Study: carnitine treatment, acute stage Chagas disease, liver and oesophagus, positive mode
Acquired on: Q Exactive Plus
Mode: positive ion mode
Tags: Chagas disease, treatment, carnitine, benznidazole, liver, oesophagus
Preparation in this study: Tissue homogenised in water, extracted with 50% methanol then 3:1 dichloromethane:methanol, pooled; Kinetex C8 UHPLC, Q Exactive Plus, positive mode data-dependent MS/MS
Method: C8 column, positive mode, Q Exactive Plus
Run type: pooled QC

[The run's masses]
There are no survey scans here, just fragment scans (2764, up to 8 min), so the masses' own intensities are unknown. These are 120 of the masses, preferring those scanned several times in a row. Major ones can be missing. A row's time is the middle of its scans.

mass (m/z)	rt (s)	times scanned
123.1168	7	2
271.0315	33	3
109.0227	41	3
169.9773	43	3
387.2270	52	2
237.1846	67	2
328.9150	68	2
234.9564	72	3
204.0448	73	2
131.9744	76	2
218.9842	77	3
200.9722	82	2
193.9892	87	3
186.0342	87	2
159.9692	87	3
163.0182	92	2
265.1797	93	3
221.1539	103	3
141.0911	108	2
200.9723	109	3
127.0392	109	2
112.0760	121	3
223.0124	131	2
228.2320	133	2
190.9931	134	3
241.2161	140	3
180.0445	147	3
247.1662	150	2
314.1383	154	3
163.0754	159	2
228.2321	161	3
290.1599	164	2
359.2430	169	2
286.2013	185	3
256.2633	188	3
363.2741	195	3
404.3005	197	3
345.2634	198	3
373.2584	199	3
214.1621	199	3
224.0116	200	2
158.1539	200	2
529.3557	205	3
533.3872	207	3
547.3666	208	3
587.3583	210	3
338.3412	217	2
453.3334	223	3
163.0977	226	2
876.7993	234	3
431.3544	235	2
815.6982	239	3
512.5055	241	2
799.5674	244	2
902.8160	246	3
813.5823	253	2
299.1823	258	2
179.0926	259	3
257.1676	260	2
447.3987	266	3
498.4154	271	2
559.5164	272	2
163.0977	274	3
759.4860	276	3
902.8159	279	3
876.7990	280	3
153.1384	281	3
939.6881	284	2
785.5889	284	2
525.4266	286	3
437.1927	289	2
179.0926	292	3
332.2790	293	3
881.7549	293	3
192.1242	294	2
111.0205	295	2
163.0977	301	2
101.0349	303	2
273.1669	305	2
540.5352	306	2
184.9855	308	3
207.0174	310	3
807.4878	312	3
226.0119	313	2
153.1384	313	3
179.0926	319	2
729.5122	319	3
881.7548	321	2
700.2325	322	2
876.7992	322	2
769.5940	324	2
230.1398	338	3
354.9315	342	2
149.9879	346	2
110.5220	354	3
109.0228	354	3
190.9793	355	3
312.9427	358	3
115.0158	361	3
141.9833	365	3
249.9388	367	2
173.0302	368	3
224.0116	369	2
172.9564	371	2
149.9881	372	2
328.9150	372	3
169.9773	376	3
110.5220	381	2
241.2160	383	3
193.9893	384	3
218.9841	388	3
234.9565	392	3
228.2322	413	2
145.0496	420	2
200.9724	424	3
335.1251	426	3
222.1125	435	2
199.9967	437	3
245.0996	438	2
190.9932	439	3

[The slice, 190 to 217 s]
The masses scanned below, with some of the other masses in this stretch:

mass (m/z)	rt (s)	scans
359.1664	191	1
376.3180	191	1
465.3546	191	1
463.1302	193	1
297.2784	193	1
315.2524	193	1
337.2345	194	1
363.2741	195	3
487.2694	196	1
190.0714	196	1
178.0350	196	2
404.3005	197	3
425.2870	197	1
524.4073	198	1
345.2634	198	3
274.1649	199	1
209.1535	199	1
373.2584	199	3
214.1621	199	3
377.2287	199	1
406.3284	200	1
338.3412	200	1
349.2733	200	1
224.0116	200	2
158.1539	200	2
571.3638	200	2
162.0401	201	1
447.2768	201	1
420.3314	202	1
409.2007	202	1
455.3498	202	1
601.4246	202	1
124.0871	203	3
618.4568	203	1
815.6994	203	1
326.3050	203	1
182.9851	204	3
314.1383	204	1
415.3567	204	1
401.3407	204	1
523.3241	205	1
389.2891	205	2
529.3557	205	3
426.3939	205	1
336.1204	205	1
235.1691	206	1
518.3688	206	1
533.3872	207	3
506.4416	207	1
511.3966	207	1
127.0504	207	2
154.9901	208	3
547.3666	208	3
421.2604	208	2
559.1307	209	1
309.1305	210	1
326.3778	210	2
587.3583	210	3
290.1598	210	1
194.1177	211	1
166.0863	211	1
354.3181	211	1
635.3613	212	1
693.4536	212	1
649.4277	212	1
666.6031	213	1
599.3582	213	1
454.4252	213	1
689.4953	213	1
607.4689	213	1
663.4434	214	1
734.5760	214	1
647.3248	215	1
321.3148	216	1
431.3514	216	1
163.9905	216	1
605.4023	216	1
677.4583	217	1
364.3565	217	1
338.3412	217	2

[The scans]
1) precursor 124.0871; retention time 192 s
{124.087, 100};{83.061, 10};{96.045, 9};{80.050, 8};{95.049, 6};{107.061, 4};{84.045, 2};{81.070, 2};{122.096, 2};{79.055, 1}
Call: The ion is C6H10N3+. Confidence 1.00.
Peaks: 124.087 C6H10N3+ precursor; 107.061 C6H7N2+; 83.061 C4H7N2+; 80.050 C5H6N+

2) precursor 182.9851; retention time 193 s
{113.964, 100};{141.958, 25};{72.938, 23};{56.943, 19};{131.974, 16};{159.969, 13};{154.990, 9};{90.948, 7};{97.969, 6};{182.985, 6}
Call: Reads as inorganic or metal-containing ion. Confidence 0.80.

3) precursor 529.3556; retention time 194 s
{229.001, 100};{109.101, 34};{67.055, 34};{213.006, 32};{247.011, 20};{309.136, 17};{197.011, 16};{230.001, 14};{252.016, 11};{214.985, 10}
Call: Low-mass fragments fit 109.101 C8H13+, 67.055 C5H7+.

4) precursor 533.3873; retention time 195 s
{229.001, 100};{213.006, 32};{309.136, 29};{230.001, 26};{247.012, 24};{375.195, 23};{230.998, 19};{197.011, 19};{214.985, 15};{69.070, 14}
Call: Low-mass fragments fit 69.070 C5H9+.

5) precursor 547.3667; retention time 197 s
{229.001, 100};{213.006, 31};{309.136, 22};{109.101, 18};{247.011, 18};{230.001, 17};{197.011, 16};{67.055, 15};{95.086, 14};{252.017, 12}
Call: Low-mass fragments fit 109.101 C8H13+, 95.086 C7H11+, 67.055 C5H7+.

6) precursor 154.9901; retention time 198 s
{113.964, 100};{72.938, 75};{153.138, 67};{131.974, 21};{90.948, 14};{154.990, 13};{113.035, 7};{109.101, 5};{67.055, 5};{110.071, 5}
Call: Reads as inorganic or metal-containing ion. This scan alone may not settle the call. Confidence 0.78.

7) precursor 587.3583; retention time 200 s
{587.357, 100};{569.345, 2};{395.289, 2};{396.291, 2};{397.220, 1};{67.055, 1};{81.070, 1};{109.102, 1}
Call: Low-mass fragments fit 109.102 C8H13+, 81.070 C6H9+, 67.055 C5H7+.

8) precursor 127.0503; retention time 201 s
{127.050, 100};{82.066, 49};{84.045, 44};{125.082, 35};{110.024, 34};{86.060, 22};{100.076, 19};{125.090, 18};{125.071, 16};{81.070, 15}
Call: Ion C5H7N2O2+, likely [M+H]+ of C5H6N2O2; structure open.

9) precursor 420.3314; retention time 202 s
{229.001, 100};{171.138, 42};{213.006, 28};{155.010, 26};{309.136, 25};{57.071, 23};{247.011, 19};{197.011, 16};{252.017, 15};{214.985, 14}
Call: Ion formula probably C22H46NO6+.

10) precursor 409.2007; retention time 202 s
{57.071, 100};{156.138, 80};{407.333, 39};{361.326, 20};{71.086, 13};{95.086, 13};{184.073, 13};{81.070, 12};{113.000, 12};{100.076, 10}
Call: Low-mass fragments fit 100.076 C5H10NO+, 95.086 C7H11+, 81.070 C6H9+, 71.086 C5H11+, 57.071 C4H9+.

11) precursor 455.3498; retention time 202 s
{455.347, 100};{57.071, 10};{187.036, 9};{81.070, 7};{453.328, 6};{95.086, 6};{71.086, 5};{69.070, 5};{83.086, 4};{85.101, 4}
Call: Low-mass fragments fit 95.086 C7H11+, 85.101 C6H13+, 83.086 C6H11+, 81.070 C6H9+, 71.086 C5H11+, 69.070 C5H9+, 57.071 C4H9+.

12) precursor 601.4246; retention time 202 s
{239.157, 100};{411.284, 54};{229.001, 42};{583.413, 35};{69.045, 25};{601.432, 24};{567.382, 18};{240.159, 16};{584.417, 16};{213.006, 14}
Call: Ion formula probably C40H57O4+. This spectrum alone may not be enough to confirm it. Much of the strong signal is not assigned to this ion.

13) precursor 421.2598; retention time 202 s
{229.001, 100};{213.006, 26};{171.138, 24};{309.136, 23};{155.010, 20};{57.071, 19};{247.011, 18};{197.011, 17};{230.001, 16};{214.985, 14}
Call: Low-mass fragments fit 57.071 C4H9+.

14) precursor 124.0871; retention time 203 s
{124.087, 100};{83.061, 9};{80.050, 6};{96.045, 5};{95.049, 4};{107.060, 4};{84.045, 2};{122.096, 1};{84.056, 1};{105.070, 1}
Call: The ion is C6H10N3+. Confidence 1.00.
Peaks: 124.087 C6H10N3+ precursor; 107.060 C6H7N2+; 84.056 C3H6N3+; 83.061 C4H7N2+; 80.050 C5H6N+

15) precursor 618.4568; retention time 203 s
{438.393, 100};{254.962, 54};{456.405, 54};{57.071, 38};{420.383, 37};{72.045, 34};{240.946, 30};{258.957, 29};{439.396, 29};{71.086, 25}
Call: Precursor loses C6H10O5 to 456.405, C6H12O6 to 438.393. Low-mass fragments fit 72.045 C3H6NO+, 71.086 C5H11+, 57.071 C4H9+.

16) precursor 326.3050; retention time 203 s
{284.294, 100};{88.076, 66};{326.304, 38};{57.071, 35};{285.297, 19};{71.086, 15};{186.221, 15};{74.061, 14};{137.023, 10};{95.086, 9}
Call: The ion is C20H40NO2+. Confidence 0.99.
Peaks: 326.304 C20H40NO2+ precursor; 284.294 C18H38NO+; 186.221 C12H28N+; 95.086 C7H11+; 88.076 C4H10NO+; 74.061 C3H8NO+; 71.086 C5H11+; 57.071 C4H9+

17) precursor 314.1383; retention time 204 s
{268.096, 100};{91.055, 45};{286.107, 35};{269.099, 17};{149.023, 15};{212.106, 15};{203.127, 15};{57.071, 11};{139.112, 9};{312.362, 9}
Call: [M+H]+ of C18H19NO4; best candidate, uncertain: Coumarin 314, CCOC(=O)c1cc2cc3c4c(c2oc1=O)CCCN4CCC3. Confidence 0.59. Likely class: Coumarins and derivatives.
Peaks: 286.107 C16H16NO4+; 268.096 C16H14NO3+; 212.106 C14H14NO+; 149.023 C8H5O3+; 139.112 C9H15O+; 91.055 C7H7+; 57.071 C4H9+
Candidates for C18H19NO4 [M+H]+, with the chance of each: 59% Coumarin 314, CCOC(=O)c1cc2cc3c4c(c2oc1=O)CCCN4CCC3; 41% other

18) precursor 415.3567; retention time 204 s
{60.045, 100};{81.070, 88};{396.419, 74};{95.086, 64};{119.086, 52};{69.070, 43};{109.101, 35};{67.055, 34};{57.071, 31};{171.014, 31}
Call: Ion formula probably C28H47O2+. Confidence 0.76.
Peaks: 119.086 C9H11+; 109.101 C8H13+; 95.086 C7H11+; 81.070 C6H9+; 69.070 C5H9+; 67.055 C5H7+; 57.071 C4H9+
Candidates for C28H46O2 [M+H]+, with the chance of each: 10% zymosterol intermediate 1a, CC(C)=CCCC(C)C1CCC2C3=C(CCC21C)C1(C)CCC(O)C(CO)C1CC3; 7% 4alpha-formyl-5alpha-cholest-7-en-3beta-ol, CC(C)CCCC(C)C1CCC2C3=CCC4C(C=O)C(O)CCC4(C)C3CCC21C; 7% C=C(CCC(C)C1CCC2C3=C(CCC21C)C1(C)CCC(O)CC1C(O)C3)C(C)C; 76% other

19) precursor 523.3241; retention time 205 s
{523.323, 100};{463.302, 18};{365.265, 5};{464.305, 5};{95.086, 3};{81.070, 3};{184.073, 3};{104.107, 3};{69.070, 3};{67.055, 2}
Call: Ion C27H48NaO8+, likely [M+Na]+ of C27H48O8; structure open. Confidence 0.93.
Peaks: 523.323 C27H48NaO8+ precursor; 463.302 C25H44NaO6+; 365.265 C20H38NaO4+; 95.086 C7H11+; 81.070 C6H9+; 69.070 C5H9+; 67.055 C5H7+
Candidates for C27H48O8 [M+Na]+, with the chance of each: 18% 2,3-diacetyloxypropyl 12-acetyloxyoctadecanoate, CCCCCCC(CCCCCCCCCCC(=O)OCC(COC(C)=O)OC(C)=O)OC(C)=O; 9% CCCCCCCC(CCCCCCCCCC(=O)OCC(COC(C)=O)OC(C)=O)OC(C)=O; 5% 2,3-diacetyloxypropyl 3-acetyloxyoctadecanoate, CCCCCCCCCCCCCCCC(CC(=O)OCC(COC(C)=O)OC(C)=O)OC(C)=O; 5% 1,3-diacetyloxypropan-2-yl 12-acetyloxyoctadecanoate, CCCCCCC(CCCCCCCCCCC(=O)OC(COC(C)=O)COC(C)=O)OC(C)=O; 4% 1,3-diacetyloxypropan-2-yl 9-acetyloxyoctadecanoate, CCCCCCCCCC(CCCCCCCC(=O)OC(COC(C)=O)COC(C)=O)OC(C)=O; 59% other

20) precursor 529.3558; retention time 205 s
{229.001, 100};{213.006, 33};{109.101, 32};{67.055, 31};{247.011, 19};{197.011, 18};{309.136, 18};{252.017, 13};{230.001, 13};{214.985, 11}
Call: Low-mass fragments fit 109.101 C8H13+, 67.055 C5H7+.

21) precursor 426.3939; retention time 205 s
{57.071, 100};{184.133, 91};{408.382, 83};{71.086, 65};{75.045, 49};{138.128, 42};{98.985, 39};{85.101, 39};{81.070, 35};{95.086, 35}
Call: Ion C26H52NO3+, likely [M+H]+ of C26H51NO3; structure open. Confidence 0.98.
Peaks: 408.382 C26H50NO2+; 184.133 C10H18NO2+; 138.128 C9H16N+; 95.086 C7H11+; 85.101 C6H13+; 81.070 C6H9+; 75.045 C3H7O2+; 71.086 C5H11+; 57.071 C4H9+
Candidates for C26H51NO3 [M+H]+, with the chance of each: 15% CCCCCCCCCCCCCCCCNC(=O)CCCCCCCCC(=O)O (in silico); 85% other

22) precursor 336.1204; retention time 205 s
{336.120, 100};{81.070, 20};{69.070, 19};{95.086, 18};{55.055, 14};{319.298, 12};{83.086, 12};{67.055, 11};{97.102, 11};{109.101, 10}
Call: Appears at about the same time as scan 17, and the two masses fit one molecule, C18H19NO4, as [M+H]+ there and [M+Na]+ here. Likely Coumarin 314, CCOC(=O)c1cc2cc3c4c(c2oc1=O)CCCN4CCC3 (C18H19NO4, [M+Na]+). Confidence 0.80. Likely class: Coumarins and derivatives. Another ion of the same compound would help confirm this.
Peaks: 336.120 C18H19NNaO4+ precursor; 109.101 C8H13+; 97.102 C7H13+; 95.086 C7H11+; 83.086 C6H11+; 81.070 C6H9+; 69.070 C5H9+; 67.055 C5H7+; 55.055 C4H7+

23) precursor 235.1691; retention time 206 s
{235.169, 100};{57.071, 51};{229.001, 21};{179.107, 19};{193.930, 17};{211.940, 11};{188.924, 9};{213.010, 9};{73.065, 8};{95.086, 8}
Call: The ion is C15H23O2+. Confidence 1.00.
Peaks: 235.169 C15H23O2+ precursor; 179.107 C11H15O2+; 95.086 C7H11+; 73.065 C4H9O+; 57.071 C4H9+
Candidates for C15H22O2 [M+H]+, with the chance of each: 10% 3,5-Ditert-butyl-4-hydroxybenzaldehyde, CC(C)(C)c1cc(C=O)cc(C(C)(C)C)c1O; 90% other

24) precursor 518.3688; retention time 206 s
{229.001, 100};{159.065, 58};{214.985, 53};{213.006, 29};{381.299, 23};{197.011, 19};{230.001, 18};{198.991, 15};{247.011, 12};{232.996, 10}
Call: Elutes with scan 19, and the two masses fit one molecule, C27H48O8, as [M+Na]+ there and [M+NH4]+ here. So this ion is probably C27H52NO8+.

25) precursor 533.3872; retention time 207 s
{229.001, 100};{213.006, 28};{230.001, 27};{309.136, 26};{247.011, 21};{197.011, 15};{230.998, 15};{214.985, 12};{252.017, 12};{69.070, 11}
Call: Low-mass fragments fit 69.070 C5H9+.

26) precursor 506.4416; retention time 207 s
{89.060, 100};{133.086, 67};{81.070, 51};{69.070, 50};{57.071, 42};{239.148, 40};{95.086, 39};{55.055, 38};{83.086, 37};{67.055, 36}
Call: The ion is C28H60NO6+. Confidence 1.00. Likely class: Organooxygen compounds.
Peaks: 239.148 C10H23O6+; 95.086 C7H11+; 83.086 C6H11+; 81.070 C6H9+; 69.070 C5H9+; 67.055 C5H7+; 57.071 C4H9+; 55.055 C4H7+

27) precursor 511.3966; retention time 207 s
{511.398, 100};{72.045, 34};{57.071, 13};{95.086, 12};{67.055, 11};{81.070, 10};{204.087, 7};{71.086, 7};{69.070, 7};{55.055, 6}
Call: The ion is C28H56NaO6+. Confidence 0.98. Likely class: Organooxygen compounds. Another ion of the same compound would help confirm this.
Peaks: 511.398 C28H56NaO6+ precursor; 95.086 C7H11+; 81.070 C6H9+; 71.086 C5H11+; 69.070 C5H9+; 67.055 C5H7+; 57.071 C4H9+; 55.055 C4H7+

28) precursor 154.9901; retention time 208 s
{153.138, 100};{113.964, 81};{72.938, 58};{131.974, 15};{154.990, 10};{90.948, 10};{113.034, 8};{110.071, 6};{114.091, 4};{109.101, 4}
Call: No annotation.

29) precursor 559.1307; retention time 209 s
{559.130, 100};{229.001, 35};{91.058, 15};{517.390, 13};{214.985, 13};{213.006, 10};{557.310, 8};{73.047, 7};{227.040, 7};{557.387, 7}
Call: Unassigned.

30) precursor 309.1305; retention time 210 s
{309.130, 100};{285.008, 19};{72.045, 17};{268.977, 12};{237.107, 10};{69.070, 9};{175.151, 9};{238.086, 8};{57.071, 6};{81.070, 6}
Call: Ion formula probably C11H21N2O8+. This spectrum alone may not be enough to confirm it.

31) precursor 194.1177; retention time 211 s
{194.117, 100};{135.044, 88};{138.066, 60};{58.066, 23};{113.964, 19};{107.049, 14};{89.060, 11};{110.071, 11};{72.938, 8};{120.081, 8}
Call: Ion C11H16NO2+, likely [M+H]+ of C11H15NO2; structure open. Confidence 0.82.
Peaks: 194.117 C11H16NO2+ precursor; 135.044 C8H7O2+; 120.081 C8H10N+; 107.049 C7H7O+; 58.066 C3H8N+

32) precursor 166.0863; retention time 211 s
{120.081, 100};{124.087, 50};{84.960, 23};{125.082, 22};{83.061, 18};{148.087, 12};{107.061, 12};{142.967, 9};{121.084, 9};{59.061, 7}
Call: Likely Phenylalanine, NC(Cc1ccccc1)C(=O)O (C9H11NO2, [M+H]+).

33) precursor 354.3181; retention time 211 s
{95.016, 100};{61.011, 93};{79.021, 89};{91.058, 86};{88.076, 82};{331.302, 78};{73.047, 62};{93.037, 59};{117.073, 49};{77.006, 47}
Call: Low-mass fragments fit 88.076 C4H10NO+.

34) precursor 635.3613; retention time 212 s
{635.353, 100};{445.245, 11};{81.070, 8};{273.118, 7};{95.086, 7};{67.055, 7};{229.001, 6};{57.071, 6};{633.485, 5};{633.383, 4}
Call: Low-mass fragments fit 95.086 C7H11+, 81.070 C6H9+, 67.055 C5H7+, 57.071 C4H9+.

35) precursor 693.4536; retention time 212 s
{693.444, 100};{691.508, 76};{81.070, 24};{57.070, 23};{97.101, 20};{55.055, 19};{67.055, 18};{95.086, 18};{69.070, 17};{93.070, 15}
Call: Low-mass fragments fit 97.101 C7H13+, 95.086 C7H11+, 93.070 C7H9+, 81.070 C6H9+, 69.070 C5H9+, 67.055 C5H7+, 57.070 C4H9+, 55.055 C4H7+.

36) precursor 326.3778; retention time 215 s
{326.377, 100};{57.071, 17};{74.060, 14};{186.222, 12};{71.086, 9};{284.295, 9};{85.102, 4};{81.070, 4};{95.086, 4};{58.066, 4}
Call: Likely Didecyl-dimethylammonium, CCCCCCCCCC[N+](C)(C)CCCCCCCCCC or a close isomer (C22H48N, [M]+). Confidence 0.75. Likely class: Organonitrogen compounds.
Peaks: 326.377 C22H48N+ precursor; 186.222 C12H28N+; 85.102 C6H13+; 71.086 C5H11+; 58.066 C3H8N+; 57.071 C4H9+

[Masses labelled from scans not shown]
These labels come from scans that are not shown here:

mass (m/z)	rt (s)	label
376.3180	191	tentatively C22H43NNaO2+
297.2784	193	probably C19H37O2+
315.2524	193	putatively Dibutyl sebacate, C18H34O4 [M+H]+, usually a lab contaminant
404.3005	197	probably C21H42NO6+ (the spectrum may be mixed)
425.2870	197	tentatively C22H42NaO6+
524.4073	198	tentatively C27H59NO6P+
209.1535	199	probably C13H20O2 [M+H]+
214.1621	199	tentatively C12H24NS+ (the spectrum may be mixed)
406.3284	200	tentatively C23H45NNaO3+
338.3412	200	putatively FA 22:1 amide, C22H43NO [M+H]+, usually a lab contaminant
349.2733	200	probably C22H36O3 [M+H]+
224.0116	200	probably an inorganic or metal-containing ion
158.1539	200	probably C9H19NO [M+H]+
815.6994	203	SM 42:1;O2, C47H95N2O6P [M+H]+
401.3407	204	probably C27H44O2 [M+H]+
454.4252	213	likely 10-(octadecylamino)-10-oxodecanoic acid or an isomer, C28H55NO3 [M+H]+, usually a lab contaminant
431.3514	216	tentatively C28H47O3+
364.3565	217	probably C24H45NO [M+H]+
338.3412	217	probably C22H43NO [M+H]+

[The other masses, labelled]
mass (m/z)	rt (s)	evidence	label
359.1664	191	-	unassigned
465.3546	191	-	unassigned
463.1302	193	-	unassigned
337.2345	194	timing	probably [M+Na]+ of the molecule that gives 315.2524 (putatively Dibutyl sebacate), usually a lab contaminant
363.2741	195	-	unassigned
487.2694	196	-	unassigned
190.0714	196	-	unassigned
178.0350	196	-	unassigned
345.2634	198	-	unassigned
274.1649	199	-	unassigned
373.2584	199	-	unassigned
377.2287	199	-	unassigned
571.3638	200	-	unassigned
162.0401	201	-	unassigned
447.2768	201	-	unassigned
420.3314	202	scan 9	tentatively C22H46NO6+
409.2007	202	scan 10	unassigned
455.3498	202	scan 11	unassigned
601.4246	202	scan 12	tentatively C40H57O4+ (the spectrum may be mixed)
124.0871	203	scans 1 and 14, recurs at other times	C6H10N3+ (perhaps background, or a peak's tail)
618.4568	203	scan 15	unassigned
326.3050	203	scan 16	C20H40NO2+
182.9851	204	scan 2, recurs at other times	probably an inorganic or metal-containing ion (perhaps background, or a peak's tail)
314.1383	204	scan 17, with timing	probably [M+H]+ of the molecule that gives 336.1204 (likely Coumarin 314), usually a lab contaminant
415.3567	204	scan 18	tentatively C28H47O2+
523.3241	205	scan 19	probably C27H48O8 [M+Na]+
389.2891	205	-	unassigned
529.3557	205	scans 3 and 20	unassigned
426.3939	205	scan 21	probably C26H51NO3 [M+H]+
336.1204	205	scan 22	likely Coumarin 314, C18H19NO4 [M+Na]+, usually a lab contaminant
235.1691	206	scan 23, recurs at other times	C15H23O2+ (perhaps background, or a peak's tail)
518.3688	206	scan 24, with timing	probably [M+NH4]+ of the molecule that gives 523.3241 (C27H48O8)
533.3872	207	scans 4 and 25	unassigned
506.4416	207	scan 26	C28H60NO6+
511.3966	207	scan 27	probably C28H56NaO6+
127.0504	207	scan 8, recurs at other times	probably C5H6N2O2 [M+H]+ (perhaps background, or a peak's tail)
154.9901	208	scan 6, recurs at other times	probably an inorganic or metal-containing ion (perhaps background, or a peak's tail)
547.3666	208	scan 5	unassigned
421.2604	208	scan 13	unassigned
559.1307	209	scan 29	unassigned
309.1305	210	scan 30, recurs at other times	tentatively C11H21N2O8+ (perhaps background, or a peak's tail)
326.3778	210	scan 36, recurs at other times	likely Didecyl-dimethylammonium or an isomer, C22H48N [M]+, usually a lab contaminant (perhaps background, or a peak's tail)
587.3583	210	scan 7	unassigned
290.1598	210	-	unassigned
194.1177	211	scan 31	probably C11H15NO2 [M+H]+
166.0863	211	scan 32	likely Phenylalanine, C9H11NO2 [M+H]+
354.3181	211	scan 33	unassigned
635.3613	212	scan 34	unassigned
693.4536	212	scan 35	unassigned
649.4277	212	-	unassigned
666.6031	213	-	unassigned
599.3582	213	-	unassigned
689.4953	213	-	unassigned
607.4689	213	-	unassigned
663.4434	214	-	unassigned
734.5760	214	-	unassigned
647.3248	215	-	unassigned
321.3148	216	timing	probably [M+H-NH3]+ of the molecule that gives 338.3412 (C22H43NO)
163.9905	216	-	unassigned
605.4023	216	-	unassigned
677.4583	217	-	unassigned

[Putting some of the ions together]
- At 193 s, 2 masses probably come from one molecule, putatively Dibutyl sebacate (C18H34O4), usually a lab contaminant: 315.2524 [M+H]+ and 337.2345 [M+Na]+.
- At 205 s, 2 masses probably come from one molecule, C27H48O8: 523.3241 [M+Na]+ and 518.3688 [M+NH4]+.
- At 205 s, 2 masses probably come from one molecule, likely Coumarin 314 (C18H19NO4), usually a lab contaminant: 336.1204 [M+Na]+ and 314.1383 [M+H]+.
- At 217 s, 2 masses probably come from one molecule, C22H43NO: 338.3412 [M+H]+ and 321.3148 [M+H-NH3]+.